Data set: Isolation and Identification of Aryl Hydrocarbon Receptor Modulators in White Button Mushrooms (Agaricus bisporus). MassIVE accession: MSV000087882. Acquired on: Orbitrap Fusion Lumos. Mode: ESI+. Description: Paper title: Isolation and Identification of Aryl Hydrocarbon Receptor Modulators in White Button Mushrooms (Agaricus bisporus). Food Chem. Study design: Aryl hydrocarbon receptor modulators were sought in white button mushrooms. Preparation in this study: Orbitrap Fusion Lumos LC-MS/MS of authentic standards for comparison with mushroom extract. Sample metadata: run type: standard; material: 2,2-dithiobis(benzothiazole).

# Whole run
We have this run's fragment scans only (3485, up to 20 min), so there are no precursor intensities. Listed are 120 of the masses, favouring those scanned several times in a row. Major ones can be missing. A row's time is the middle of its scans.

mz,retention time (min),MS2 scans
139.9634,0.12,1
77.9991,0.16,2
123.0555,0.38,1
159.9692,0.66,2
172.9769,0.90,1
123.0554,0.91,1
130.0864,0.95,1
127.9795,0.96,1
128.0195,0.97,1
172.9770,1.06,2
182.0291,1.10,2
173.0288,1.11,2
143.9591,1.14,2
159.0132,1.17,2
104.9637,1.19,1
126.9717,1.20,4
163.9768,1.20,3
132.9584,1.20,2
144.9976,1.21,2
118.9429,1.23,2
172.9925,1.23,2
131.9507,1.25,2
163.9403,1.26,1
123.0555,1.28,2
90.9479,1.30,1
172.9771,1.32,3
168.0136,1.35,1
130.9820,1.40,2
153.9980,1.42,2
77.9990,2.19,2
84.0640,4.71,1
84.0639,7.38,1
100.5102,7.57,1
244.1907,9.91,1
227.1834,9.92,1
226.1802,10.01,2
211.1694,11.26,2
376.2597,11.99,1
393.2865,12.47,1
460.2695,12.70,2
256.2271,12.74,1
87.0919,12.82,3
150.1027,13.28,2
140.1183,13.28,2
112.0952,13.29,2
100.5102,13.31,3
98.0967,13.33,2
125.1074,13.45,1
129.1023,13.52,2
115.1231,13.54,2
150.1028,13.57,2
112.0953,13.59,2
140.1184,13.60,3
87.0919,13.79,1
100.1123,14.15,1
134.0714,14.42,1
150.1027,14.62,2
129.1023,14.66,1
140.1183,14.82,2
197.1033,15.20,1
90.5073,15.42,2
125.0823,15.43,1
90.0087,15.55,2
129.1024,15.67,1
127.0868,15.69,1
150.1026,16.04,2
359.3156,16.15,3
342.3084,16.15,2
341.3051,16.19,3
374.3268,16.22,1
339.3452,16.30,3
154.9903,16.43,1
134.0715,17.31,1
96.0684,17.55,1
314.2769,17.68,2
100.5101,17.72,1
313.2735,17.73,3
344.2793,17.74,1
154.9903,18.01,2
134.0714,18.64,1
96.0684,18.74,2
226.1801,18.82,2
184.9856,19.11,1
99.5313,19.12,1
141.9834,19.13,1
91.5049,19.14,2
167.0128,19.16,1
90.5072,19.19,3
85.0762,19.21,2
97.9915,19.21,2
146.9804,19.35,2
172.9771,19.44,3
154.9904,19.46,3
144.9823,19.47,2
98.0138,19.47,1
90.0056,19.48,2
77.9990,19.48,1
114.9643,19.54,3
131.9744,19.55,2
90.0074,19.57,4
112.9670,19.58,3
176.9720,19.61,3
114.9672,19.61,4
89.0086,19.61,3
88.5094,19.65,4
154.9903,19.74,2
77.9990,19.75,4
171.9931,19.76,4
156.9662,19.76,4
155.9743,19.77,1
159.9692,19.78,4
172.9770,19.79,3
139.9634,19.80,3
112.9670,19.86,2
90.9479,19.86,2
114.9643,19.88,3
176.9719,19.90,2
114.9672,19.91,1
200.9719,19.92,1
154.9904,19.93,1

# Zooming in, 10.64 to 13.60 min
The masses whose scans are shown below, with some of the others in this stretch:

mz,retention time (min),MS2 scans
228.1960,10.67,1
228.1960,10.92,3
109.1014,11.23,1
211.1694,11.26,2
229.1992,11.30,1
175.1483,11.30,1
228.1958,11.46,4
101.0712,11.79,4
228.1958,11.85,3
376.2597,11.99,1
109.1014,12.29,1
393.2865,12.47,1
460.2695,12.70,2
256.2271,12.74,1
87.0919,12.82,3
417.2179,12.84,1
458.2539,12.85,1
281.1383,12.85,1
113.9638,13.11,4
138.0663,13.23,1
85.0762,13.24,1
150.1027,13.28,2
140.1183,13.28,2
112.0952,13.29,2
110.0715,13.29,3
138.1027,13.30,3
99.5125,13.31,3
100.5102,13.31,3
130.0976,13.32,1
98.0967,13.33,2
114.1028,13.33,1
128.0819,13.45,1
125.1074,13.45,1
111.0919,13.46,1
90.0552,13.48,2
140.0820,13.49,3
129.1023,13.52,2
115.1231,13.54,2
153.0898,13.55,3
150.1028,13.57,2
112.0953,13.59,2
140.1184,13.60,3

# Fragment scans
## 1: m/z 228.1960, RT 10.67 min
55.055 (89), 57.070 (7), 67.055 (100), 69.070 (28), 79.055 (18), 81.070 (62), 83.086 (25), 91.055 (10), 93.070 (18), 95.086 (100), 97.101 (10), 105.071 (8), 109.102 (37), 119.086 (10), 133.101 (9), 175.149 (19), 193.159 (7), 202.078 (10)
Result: Composition C13H26NO2+; not identified further.
Peak assignments:
  55.055 C4H7+
  57.070 C4H9+
  67.055 C5H7+
  69.070 C5H9+
  79.055 C6H7+
  81.070 C6H9+
  83.086 C6H11+
  91.055 C7H7+
  93.070 C7H9+
  95.086 C7H11+
  97.101 C7H13+
  105.071 C8H9+
  109.102 C8H13+
  119.086 C9H11+
  133.101 C10H13+
  175.149 C13H19+ (loss of 2 H2O + NH3)
  193.159 C13H21O+ (loss of H2O + NH3)

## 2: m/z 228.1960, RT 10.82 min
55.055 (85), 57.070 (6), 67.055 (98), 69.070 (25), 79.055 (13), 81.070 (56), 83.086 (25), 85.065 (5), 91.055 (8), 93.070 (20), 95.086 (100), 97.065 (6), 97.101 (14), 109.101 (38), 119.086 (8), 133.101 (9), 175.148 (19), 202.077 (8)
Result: Composition C13H26NO2+; not identified further.
Peak assignments:
  55.055 C4H7+
  57.070 C4H9+
  67.055 C5H7+
  69.070 C5H9+
  79.055 C6H7+
  81.070 C6H9+
  83.086 C6H11+
  85.065 C5H9O+
  91.055 C7H7+
  93.070 C7H9+
  95.086 C7H11+
  97.065 C6H9O+
  97.101 C7H13+
  109.101 C8H13+
  119.086 C9H11+
  133.101 C10H13+
  175.148 C13H19+ (loss of 2 H2O + NH3)

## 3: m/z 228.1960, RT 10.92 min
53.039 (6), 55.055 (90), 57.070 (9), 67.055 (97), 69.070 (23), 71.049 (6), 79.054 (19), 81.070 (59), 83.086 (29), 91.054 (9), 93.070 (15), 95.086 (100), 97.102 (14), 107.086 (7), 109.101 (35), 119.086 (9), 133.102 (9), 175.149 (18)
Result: Composition C13H26NO2+; not identified further.
Peak assignments:
  53.039 C4H5+
  55.055 C4H7+
  57.070 C4H9+
  67.055 C5H7+
  69.070 C5H9+
  71.049 C4H7O+
  79.054 C6H7+
  81.070 C6H9+
  83.086 C6H11+
  91.054 C7H7+
  93.070 C7H9+
  95.086 C7H11+
  97.102 C7H13+
  107.086 C8H11+
  109.101 C8H13+
  119.086 C9H11+
  133.102 C10H13+
  175.149 C13H19+ (loss of 2 H2O + NH3)

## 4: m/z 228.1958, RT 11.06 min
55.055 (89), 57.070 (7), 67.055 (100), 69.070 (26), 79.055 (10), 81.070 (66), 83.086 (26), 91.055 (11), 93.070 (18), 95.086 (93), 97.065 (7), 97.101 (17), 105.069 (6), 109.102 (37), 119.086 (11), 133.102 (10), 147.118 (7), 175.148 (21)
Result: Composition C13H26NO2+; not identified further.
Peak assignments:
  55.055 C4H7+
  57.070 C4H9+
  67.055 C5H7+
  69.070 C5H9+
  79.055 C6H7+
  81.070 C6H9+
  83.086 C6H11+
  91.055 C7H7+
  93.070 C7H9+
  95.086 C7H11+
  97.065 C6H9O+
  97.101 C7H13+
  105.069 C8H9+
  109.102 C8H13+
  119.086 C9H11+
  133.102 C10H13+
  147.118 C11H15+
  175.148 C13H19+ (loss of 2 H2O + NH3)

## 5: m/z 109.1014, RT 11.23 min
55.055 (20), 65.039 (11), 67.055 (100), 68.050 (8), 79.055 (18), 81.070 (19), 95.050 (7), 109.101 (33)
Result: Composition C8H13+; not identified further. May be an in-source fragment.
Peak assignments:
  55.055 C4H7+ (loss of C4H6)
  65.039 C5H5+ (loss of C3H8)
  67.055 C5H7+ (loss of C3H6)
  79.055 C6H7+ (loss of C2H6)
  81.070 C6H9+ (loss of C2H4)
  109.101 precursor

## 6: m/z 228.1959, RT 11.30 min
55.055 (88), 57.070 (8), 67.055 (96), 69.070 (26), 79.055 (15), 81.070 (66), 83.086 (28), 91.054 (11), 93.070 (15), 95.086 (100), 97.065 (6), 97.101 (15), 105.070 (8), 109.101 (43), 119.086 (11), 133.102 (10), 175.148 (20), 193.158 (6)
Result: Composition C13H26NO2+; not identified further.
Peak assignments:
  55.055 C4H7+
  57.070 C4H9+
  67.055 C5H7+
  69.070 C5H9+
  79.055 C6H7+
  81.070 C6H9+
  83.086 C6H11+
  91.054 C7H7+
  93.070 C7H9+
  95.086 C7H11+
  97.065 C6H9O+
  97.101 C7H13+
  105.070 C8H9+
  109.101 C8H13+
  119.086 C9H11+
  133.102 C10H13+
  175.148 C13H19+ (loss of 2 H2O + NH3)
  193.158 C13H21O+ (loss of H2O + NH3)

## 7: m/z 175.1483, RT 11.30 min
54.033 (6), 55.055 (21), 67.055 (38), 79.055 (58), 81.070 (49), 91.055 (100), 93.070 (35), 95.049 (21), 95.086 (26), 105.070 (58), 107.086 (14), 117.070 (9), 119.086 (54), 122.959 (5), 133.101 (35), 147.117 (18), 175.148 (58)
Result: Composition C13H19+; not identified further. May be an in-source fragment.
Peak assignments:
  55.055 C4H7+
  67.055 C5H7+
  79.055 C6H7+ (loss of C7H12)
  81.070 C6H9+ (loss of C7H10)
  91.055 C7H7+ (loss of C6H12)
  93.070 C7H9+ (loss of C6H10)
  95.086 C7H11+ (loss of C6H8)
  105.070 C8H9+ (loss of C5H10)
  107.086 C8H11+ (loss of C5H8)
  117.070 C9H9+ (loss of C4H10)
  119.086 C9H11+ (loss of C4H8)
  133.101 C10H13+ (loss of C3H6)
  147.117 C11H15+ (loss of C2H4)
  175.148 precursor

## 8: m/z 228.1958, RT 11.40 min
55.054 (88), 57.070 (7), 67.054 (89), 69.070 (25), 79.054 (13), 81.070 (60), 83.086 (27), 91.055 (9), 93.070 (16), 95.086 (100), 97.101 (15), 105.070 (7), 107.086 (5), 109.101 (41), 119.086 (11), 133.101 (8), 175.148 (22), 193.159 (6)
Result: Composition C13H26NO2+; not identified further.
Peak assignments:
  55.054 C4H7+
  57.070 C4H9+
  67.054 C5H7+
  69.070 C5H9+
  79.054 C6H7+
  81.070 C6H9+
  83.086 C6H11+
  91.055 C7H7+
  93.070 C7H9+
  95.086 C7H11+
  97.101 C7H13+
  105.070 C8H9+
  107.086 C8H11+
  109.101 C8H13+
  119.086 C9H11+
  133.101 C10H13+
  175.148 C13H19+ (loss of 2 H2O + NH3)
  193.159 C13H21O+ (loss of H2O + NH3)

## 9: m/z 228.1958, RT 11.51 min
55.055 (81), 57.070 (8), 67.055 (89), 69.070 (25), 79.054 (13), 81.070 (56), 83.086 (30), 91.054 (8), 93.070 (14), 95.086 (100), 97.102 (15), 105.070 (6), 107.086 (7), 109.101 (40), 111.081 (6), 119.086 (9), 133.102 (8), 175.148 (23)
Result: Composition C13H26NO2+; not identified further.
Peak assignments:
  55.055 C4H7+
  57.070 C4H9+
  67.055 C5H7+
  69.070 C5H9+
  79.054 C6H7+
  81.070 C6H9+
  83.086 C6H11+
  91.054 C7H7+
  93.070 C7H9+
  95.086 C7H11+
  97.102 C7H13+
  105.070 C8H9+
  107.086 C8H11+
  109.101 C8H13+
  111.081 C7H11O+
  119.086 C9H11+
  133.102 C10H13+
  175.148 C13H19+ (loss of 2 H2O + NH3)

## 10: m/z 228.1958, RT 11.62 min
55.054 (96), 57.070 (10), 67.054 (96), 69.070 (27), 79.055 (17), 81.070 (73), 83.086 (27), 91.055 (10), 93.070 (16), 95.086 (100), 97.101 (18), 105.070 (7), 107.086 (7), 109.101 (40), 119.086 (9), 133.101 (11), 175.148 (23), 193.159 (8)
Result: Composition C13H26NO2+; not identified further.
Peak assignments:
  55.054 C4H7+
  57.070 C4H9+
  67.054 C5H7+
  69.070 C5H9+
  79.055 C6H7+
  81.070 C6H9+
  83.086 C6H11+
  91.055 C7H7+
  93.070 C7H9+
  95.086 C7H11+
  97.101 C7H13+
  105.070 C8H9+
  107.086 C8H11+
  109.101 C8H13+
  119.086 C9H11+
  133.101 C10H13+
  175.148 C13H19+ (loss of 2 H2O + NH3)
  193.159 C13H21O+ (loss of H2O + NH3)

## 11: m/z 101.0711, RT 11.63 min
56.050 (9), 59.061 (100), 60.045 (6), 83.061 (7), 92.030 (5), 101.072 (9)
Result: C4H9N2O+; most likely C4H8N2O as [M+H]+. No structure assigned. Likely class: Carboxylic acids and derivatives.
Peak assignments:
  56.050 C3H6N+ (loss of CH3NO)
  59.061 C2H7N2+ (loss of C2H2O)
  60.045 C2H6NO+ (loss of C2H3N)
  83.061 C4H7N2+ (loss of H2O)
  101.072 precursor
Possible structures for C4H8N2O [M+H]+ (probability):
  N-(1-aminoethylidene)acetamide, CC(=O)N=C(C)N 20%
  N-(methyliminomethyl)acetamide, CN=CNC(C)=O 5%
  other 75%

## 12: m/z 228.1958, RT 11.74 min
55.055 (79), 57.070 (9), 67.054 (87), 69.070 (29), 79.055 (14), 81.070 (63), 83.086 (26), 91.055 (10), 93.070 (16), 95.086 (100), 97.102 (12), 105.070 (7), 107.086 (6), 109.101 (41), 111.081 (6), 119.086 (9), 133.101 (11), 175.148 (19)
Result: Composition C13H26NO2+; not identified further.
Peak assignments:
  55.055 C4H7+
  57.070 C4H9+
  67.054 C5H7+
  69.070 C5H9+
  79.055 C6H7+
  81.070 C6H9+
  83.086 C6H11+
  91.055 C7H7+
  93.070 C7H9+
  95.086 C7H11+
  97.102 C7H13+
  105.070 C8H9+
  107.086 C8H11+
  109.101 C8H13+
  111.081 C7H11O+
  119.086 C9H11+
  133.101 C10H13+
  175.148 C13H19+ (loss of 2 H2O + NH3)

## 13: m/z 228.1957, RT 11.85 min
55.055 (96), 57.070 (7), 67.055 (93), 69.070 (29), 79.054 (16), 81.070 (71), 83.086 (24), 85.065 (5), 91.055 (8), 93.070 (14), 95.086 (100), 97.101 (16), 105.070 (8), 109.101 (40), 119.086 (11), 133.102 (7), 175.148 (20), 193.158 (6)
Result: Composition C13H26NO2+; not identified further.
Peak assignments:
  55.055 C4H7+
  57.070 C4H9+
  67.055 C5H7+
  69.070 C5H9+
  79.054 C6H7+
  81.070 C6H9+
  83.086 C6H11+
  85.065 C5H9O+
  91.055 C7H7+
  93.070 C7H9+
  95.086 C7H11+
  97.101 C7H13+
  105.070 C8H9+
  109.101 C8H13+
  119.086 C9H11+
  133.102 C10H13+
  175.148 C13H19+ (loss of 2 H2O + NH3)

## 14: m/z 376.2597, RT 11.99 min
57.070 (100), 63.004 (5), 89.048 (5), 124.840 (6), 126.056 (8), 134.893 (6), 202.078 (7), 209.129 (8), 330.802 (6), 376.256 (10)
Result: C21H34N3O3+; most likely C21H33N3O3 as [M+H]+. No structure assigned.
Peak assignments:
  57.070 C4H9+
  126.056 C6H8NO2+
  209.129 C11H17N2O2+
  376.256 precursor
Possible structures for C21H33N3O3 [M+H]+ (probability):
  CC(C)(C)C(=O)Nc1cc(NC(=O)C(C)(C)C)cc(NC(=O)C(C)(C)C)c1 37%
  CC(C)CC(=O)Nc1cc(NC(=O)C(C)(C)C)cc(NC(=O)C(C)(C)C)c1 7%
  CC(C)(C)C(=O)Nc1cccc(NC(=O)C(C)(C)C)c1NC(=O)C(C)(C)C 3%
  CC(C)(C)C(=O)Nc1ccc(NC(=O)C(C)(C)C)c(NC(=O)C(C)(C)C)c1 3%
  other 50%

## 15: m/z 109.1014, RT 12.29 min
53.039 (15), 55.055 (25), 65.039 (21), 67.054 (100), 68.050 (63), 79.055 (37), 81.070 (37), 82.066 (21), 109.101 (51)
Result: Composition C8H13+; not identified further.
Peak assignments:
  53.039 C4H5+ (loss of C4H8)
  55.055 C4H7+ (loss of C4H6)
  65.039 C5H5+ (loss of C3H8)
  67.054 C5H7+ (loss of C3H6)
  79.055 C6H7+ (loss of C2H6)
  81.070 C6H9+ (loss of C2H4)
  109.101 precursor

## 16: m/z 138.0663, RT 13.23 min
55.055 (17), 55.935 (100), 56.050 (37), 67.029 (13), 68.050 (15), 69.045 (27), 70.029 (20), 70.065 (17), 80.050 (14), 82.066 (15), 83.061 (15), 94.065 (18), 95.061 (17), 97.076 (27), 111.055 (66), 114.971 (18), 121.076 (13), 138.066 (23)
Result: C6H8N3O+; most likely C6H7N3O as [M+H]+. No structure assigned.
Peak assignments:
  55.055 C4H7+ (loss of C2HN3O)
  56.050 C3H6N+ (loss of C3H2N2O)
  67.029 C3H3N2+ (loss of C3H5NO)
  68.050 C4H6N+ (loss of C2H2N2O)
  69.045 C3H5N2+ (loss of C3H3NO)
  70.029 C3H4NO+ (loss of C3H4N2)
  70.065 C4H8N+ (loss of C2N2O)
  80.050 C5H6N+ (loss of CH2N2O)
  82.066 C5H8N+ (loss of CN2O)
  83.061 C4H7N2+ (loss of C2HNO)
  95.061 C5H7N2+ (loss of HNCO)
  111.055 C5H7N2O+ (loss of HCN)
  138.066 precursor

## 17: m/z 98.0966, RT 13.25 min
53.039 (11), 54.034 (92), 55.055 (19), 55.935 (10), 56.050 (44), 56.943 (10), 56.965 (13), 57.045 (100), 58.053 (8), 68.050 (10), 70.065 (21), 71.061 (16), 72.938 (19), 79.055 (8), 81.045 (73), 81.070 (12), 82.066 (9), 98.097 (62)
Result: C6H12N+; most likely C6H11N as [M+H]+. No structure assigned.

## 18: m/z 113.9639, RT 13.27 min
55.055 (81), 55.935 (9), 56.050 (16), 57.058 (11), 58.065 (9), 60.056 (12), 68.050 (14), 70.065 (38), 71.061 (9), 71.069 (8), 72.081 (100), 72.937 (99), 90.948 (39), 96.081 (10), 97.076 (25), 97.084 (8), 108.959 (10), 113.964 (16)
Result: Reads as iron adduct ion (FeC2H4NO+). A better scan would help confirm this.

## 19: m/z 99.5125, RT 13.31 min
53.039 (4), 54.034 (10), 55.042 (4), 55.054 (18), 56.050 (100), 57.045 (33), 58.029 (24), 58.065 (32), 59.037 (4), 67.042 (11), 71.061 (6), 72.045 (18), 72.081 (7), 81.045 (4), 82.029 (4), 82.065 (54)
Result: Unknown.

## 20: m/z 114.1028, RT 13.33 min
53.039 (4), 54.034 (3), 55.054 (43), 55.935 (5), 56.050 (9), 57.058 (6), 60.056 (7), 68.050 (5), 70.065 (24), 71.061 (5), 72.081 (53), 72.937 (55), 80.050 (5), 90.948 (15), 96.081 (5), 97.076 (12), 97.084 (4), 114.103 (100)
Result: Best ion formula, uncertain: C5H12N3+.
Peak assignments:
  53.039 C4H5+ (loss of CH7N3)
  54.034 C3H4N+ (loss of C2H8N2)
  55.054 C4H7+ (loss of CH5N3)
  56.050 C3H6N+ (loss of C2H6N2)
  68.050 C4H6N+ (loss of CH6N2)
  70.065 C4H8N+ (loss of CH4N2)
  71.061 C3H7N2+ (loss of C2H5N)
  72.081 C4H10N+ (loss of CH2N2)
  97.076 C5H9N2+ (loss of NH3)
  114.103 precursor
Possible structures for C5H11N3 [M+H]+ (probability):
  4,5-dimethyl-4,5-dihydro-1H-imidazol-2-amine, CC1N=C(N)NC1C 15%
  2-(2-methylprop-1-enyl)guanidine, CC(C)=CN=C(N)N 10%
  pyrrolidine-1-carboximidamide, N=C(N)N1CCCC1 3%
  other 72%

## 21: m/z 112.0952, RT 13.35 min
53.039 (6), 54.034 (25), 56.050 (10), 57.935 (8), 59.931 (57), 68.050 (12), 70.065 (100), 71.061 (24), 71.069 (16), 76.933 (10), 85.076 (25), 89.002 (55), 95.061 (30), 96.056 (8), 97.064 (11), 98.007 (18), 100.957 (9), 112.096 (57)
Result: No confident match or formula.

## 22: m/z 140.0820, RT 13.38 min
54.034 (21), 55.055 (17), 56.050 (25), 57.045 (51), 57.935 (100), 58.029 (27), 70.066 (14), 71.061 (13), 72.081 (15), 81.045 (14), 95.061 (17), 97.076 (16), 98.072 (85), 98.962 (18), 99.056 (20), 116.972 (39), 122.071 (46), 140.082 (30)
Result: C6H10N3O+; most likely C6H9N3O as [M+H]+. No structure assigned.
Peak assignments:
  54.034 C3H4N+ (loss of C3H6N2O)
  55.055 C4H7+ (loss of C2H3N3O)
  56.050 C3H6N+ (loss of C3H4N2O)
  57.045 C2H5N2+ (loss of C4H5NO)
  58.029 C2H4NO+ (loss of C4H6N2)
  70.066 C4H8N+ (loss of C2H2N2O)
  71.061 C3H7N2+ (loss of C3H3NO)
  72.081 C4H10N+ (loss of C2N2O)
  81.045 C4H5N2+ (loss of C2H5NO)
  95.061 C5H7N2+ (loss of CH3NO)
  97.076 C5H9N2+ (loss of HNCO)
  98.072 C4H8N3+ (loss of C2H2O)
  99.056 C4H7N2O+ (loss of C2H3N)
  122.071 C6H8N3+ (loss of H2O)
  140.082 precursor
Possible structures for C6H9N3O [M+H]+ (probability):
  4-Amino-5-hydroxymethyl-2-methylpyrimidine, Cc1ncc(CO)c(=N)[nH]1 7%
  N-(1-methylpyrazol-4-yl)acetamide, CC(=O)Nc1cnn(C)c1 4%
  N-(5-methyl-1H-pyrazol-4-yl)acetamide, CC(=O)Nc1cn[nH]c1C 3%
  other 86%

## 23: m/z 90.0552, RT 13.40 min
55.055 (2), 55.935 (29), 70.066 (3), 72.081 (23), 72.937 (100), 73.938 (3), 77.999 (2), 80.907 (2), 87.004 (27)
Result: Best ion formula, uncertain: C3H8NO2+. Some main peaks are unassigned, so the spectrum may be mixed.

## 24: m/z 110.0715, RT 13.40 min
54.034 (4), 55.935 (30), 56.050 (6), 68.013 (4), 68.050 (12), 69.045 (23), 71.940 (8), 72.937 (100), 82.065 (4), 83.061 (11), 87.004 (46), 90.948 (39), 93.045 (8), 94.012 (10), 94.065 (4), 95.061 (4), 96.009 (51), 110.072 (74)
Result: Composition C5H8N3+; not identified further. May be an in-source fragment. Some main peaks are unassigned, so the spectrum may be mixed.

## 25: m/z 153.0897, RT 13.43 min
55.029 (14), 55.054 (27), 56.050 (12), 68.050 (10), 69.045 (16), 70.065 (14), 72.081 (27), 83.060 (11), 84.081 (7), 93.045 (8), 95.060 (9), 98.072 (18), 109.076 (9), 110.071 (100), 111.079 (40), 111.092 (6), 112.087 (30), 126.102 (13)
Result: Precursor loses C2H2O to 111.079. Fragments with one fitting formula: 112.087 C5H10N3+, 111.092 C6H11N2+, 110.071 C5H8N3+, 109.076 C6H9N2+, 98.072 C4H8N3+, 95.060 C5H7N2+, 93.045 C5H5N2+, 84.081 C5H10N+, 83.060 C4H7N2+, 72.081 C4H10N+, 55.054 C4H7+.

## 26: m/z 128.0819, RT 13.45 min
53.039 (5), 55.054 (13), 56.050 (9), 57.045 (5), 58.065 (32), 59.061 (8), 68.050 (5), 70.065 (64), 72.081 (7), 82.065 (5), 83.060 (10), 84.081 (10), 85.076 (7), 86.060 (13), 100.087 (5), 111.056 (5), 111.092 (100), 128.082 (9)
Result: Best ion formula, uncertain: C5H10N3O+.
Peak assignments:
  53.039 C4H5+ (loss of CH5N3O)
  55.054 C4H7+ (loss of CH3N3O)
  56.050 C3H6N+ (loss of C2H4N2O)
  57.045 C2H5N2+ (loss of C3H5NO)
  58.065 C3H8N+ (loss of C2H2N2O)
  59.061 C2H7N2+ (loss of C3H3NO)
  68.050 C4H6N+ (loss of CH4N2O)
  70.065 C4H8N+ (loss of CH2N2O)
  72.081 C4H10N+ (loss of CN2O)
  83.060 C4H7N2+ (loss of CH3NO)
  85.076 C4H9N2+ (loss of HNCO)
  86.060 C4H8NO+ (loss of CH2N2)
  100.087 C4H10N3+ (loss of CO)
  111.056 C5H7N2O+ (loss of NH3)
  128.082 precursor

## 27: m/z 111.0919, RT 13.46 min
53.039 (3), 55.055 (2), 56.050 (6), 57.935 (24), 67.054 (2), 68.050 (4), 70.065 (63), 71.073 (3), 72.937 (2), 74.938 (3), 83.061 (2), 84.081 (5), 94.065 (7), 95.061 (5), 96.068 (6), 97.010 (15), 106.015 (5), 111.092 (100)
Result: Best ion formula, uncertain: C6H11N2+.
Peak assignments:
  53.039 C4H5+ (loss of C2H6N2)
  56.050 C3H6N+ (loss of C3H5N)
  68.050 C4H6N+ (loss of C2H5N)
  70.065 C4H8N+ (loss of C2H3N)
  84.081 C5H10N+ (loss of HCN)
  94.065 C6H8N+ (loss of NH3)
  95.061 C5H7N2+ (loss of CH4)
  111.092 precursor

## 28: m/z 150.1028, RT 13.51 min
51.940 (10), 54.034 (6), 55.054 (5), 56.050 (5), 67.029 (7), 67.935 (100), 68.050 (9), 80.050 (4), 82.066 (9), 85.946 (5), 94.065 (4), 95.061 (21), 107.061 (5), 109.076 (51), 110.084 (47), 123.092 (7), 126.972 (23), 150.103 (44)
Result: Composition C8H12N3+; not identified further.

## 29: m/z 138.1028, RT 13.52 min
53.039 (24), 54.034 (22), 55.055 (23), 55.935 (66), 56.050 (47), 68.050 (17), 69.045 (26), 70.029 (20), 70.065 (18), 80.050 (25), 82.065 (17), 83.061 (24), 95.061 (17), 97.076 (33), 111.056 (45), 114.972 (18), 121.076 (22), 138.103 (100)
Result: Composition C7H12N3+; not identified further.
Peak assignments:
  53.039 C4H5+ (loss of C3H7N3)
  54.034 C3H4N+ (loss of C4H8N2)
  55.055 C4H7+ (loss of C3H5N3)
  56.050 C3H6N+ (loss of C4H6N2)
  68.050 C4H6N+ (loss of C3H6N2)
  69.045 C3H5N2+ (loss of C4H7N)
  70.065 C4H8N+ (loss of C3H4N2)
  80.050 C5H6N+ (loss of C2H6N2)
  82.065 C5H8N+ (loss of C2H4N2)
  83.061 C4H7N2+ (loss of C3H5N)
  95.061 C5H7N2+ (loss of C2H5N)
  97.076 C5H9N2+ (loss of C2H3N)
  121.076 C7H9N2+ (loss of NH3)
  138.103 precursor

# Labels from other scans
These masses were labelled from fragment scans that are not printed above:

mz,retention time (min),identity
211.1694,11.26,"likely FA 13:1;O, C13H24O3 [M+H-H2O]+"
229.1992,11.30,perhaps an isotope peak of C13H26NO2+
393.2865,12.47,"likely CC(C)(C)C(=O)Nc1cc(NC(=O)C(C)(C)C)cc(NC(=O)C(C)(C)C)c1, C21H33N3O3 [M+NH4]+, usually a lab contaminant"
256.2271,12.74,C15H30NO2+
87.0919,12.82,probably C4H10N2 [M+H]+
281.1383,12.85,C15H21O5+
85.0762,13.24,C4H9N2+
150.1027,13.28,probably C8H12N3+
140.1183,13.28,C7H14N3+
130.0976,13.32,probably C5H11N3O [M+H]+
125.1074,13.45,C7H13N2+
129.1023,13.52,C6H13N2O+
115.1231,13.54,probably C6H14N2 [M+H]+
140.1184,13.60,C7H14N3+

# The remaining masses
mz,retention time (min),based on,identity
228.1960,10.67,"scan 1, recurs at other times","C13H26NO2+ (perhaps background, or a peak's tail)"
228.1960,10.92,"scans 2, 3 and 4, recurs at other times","C13H26NO2+ (perhaps background, or a peak's tail)"
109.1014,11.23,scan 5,C8H13+
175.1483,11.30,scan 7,C13H19+
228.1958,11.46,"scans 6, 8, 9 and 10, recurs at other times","C13H26NO2+ (perhaps background, or a peak's tail)"
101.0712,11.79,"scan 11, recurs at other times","probably C4H8N2O [M+H]+ (perhaps background, or a peak's tail)"
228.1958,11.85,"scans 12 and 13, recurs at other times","C13H26NO2+ (perhaps background, or a peak's tail)"
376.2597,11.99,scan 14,probably C21H33N3O3 [M+H]+
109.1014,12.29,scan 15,C8H13+
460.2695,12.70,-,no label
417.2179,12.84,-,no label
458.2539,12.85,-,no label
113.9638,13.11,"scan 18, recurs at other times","probably an iron adduct ion (perhaps background, or a peak's tail)"
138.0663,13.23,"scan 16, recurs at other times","probably C6H7N3O [M+H]+ (perhaps background, or a peak's tail)"
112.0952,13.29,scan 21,no label
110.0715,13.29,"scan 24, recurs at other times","probably C5H8N3+ (the spectrum may be mixed) (perhaps background, or a peak's tail)"
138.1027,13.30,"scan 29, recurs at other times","C7H12N3+ (perhaps background, or a peak's tail)"
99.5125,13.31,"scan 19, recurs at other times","no label (perhaps background, or a peak's tail)"
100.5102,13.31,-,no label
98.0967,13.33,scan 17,probably C6H11N [M+H]+
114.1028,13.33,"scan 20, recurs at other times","tentatively C5H12N3+ (perhaps background, or a peak's tail)"
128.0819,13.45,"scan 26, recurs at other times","tentatively C5H10N3O+ (perhaps background, or a peak's tail)"
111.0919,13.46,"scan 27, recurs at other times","tentatively C6H11N2+ (perhaps background, or a peak's tail)"
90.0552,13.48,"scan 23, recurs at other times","tentatively C3H8NO2+ (the spectrum may be mixed) (perhaps background, or a peak's tail)"
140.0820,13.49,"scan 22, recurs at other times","probably C6H9N3O [M+H]+ (perhaps background, or a peak's tail)"
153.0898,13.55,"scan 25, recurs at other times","no label (perhaps background, or a peak's tail)"
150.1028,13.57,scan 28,probably C8H12N3+
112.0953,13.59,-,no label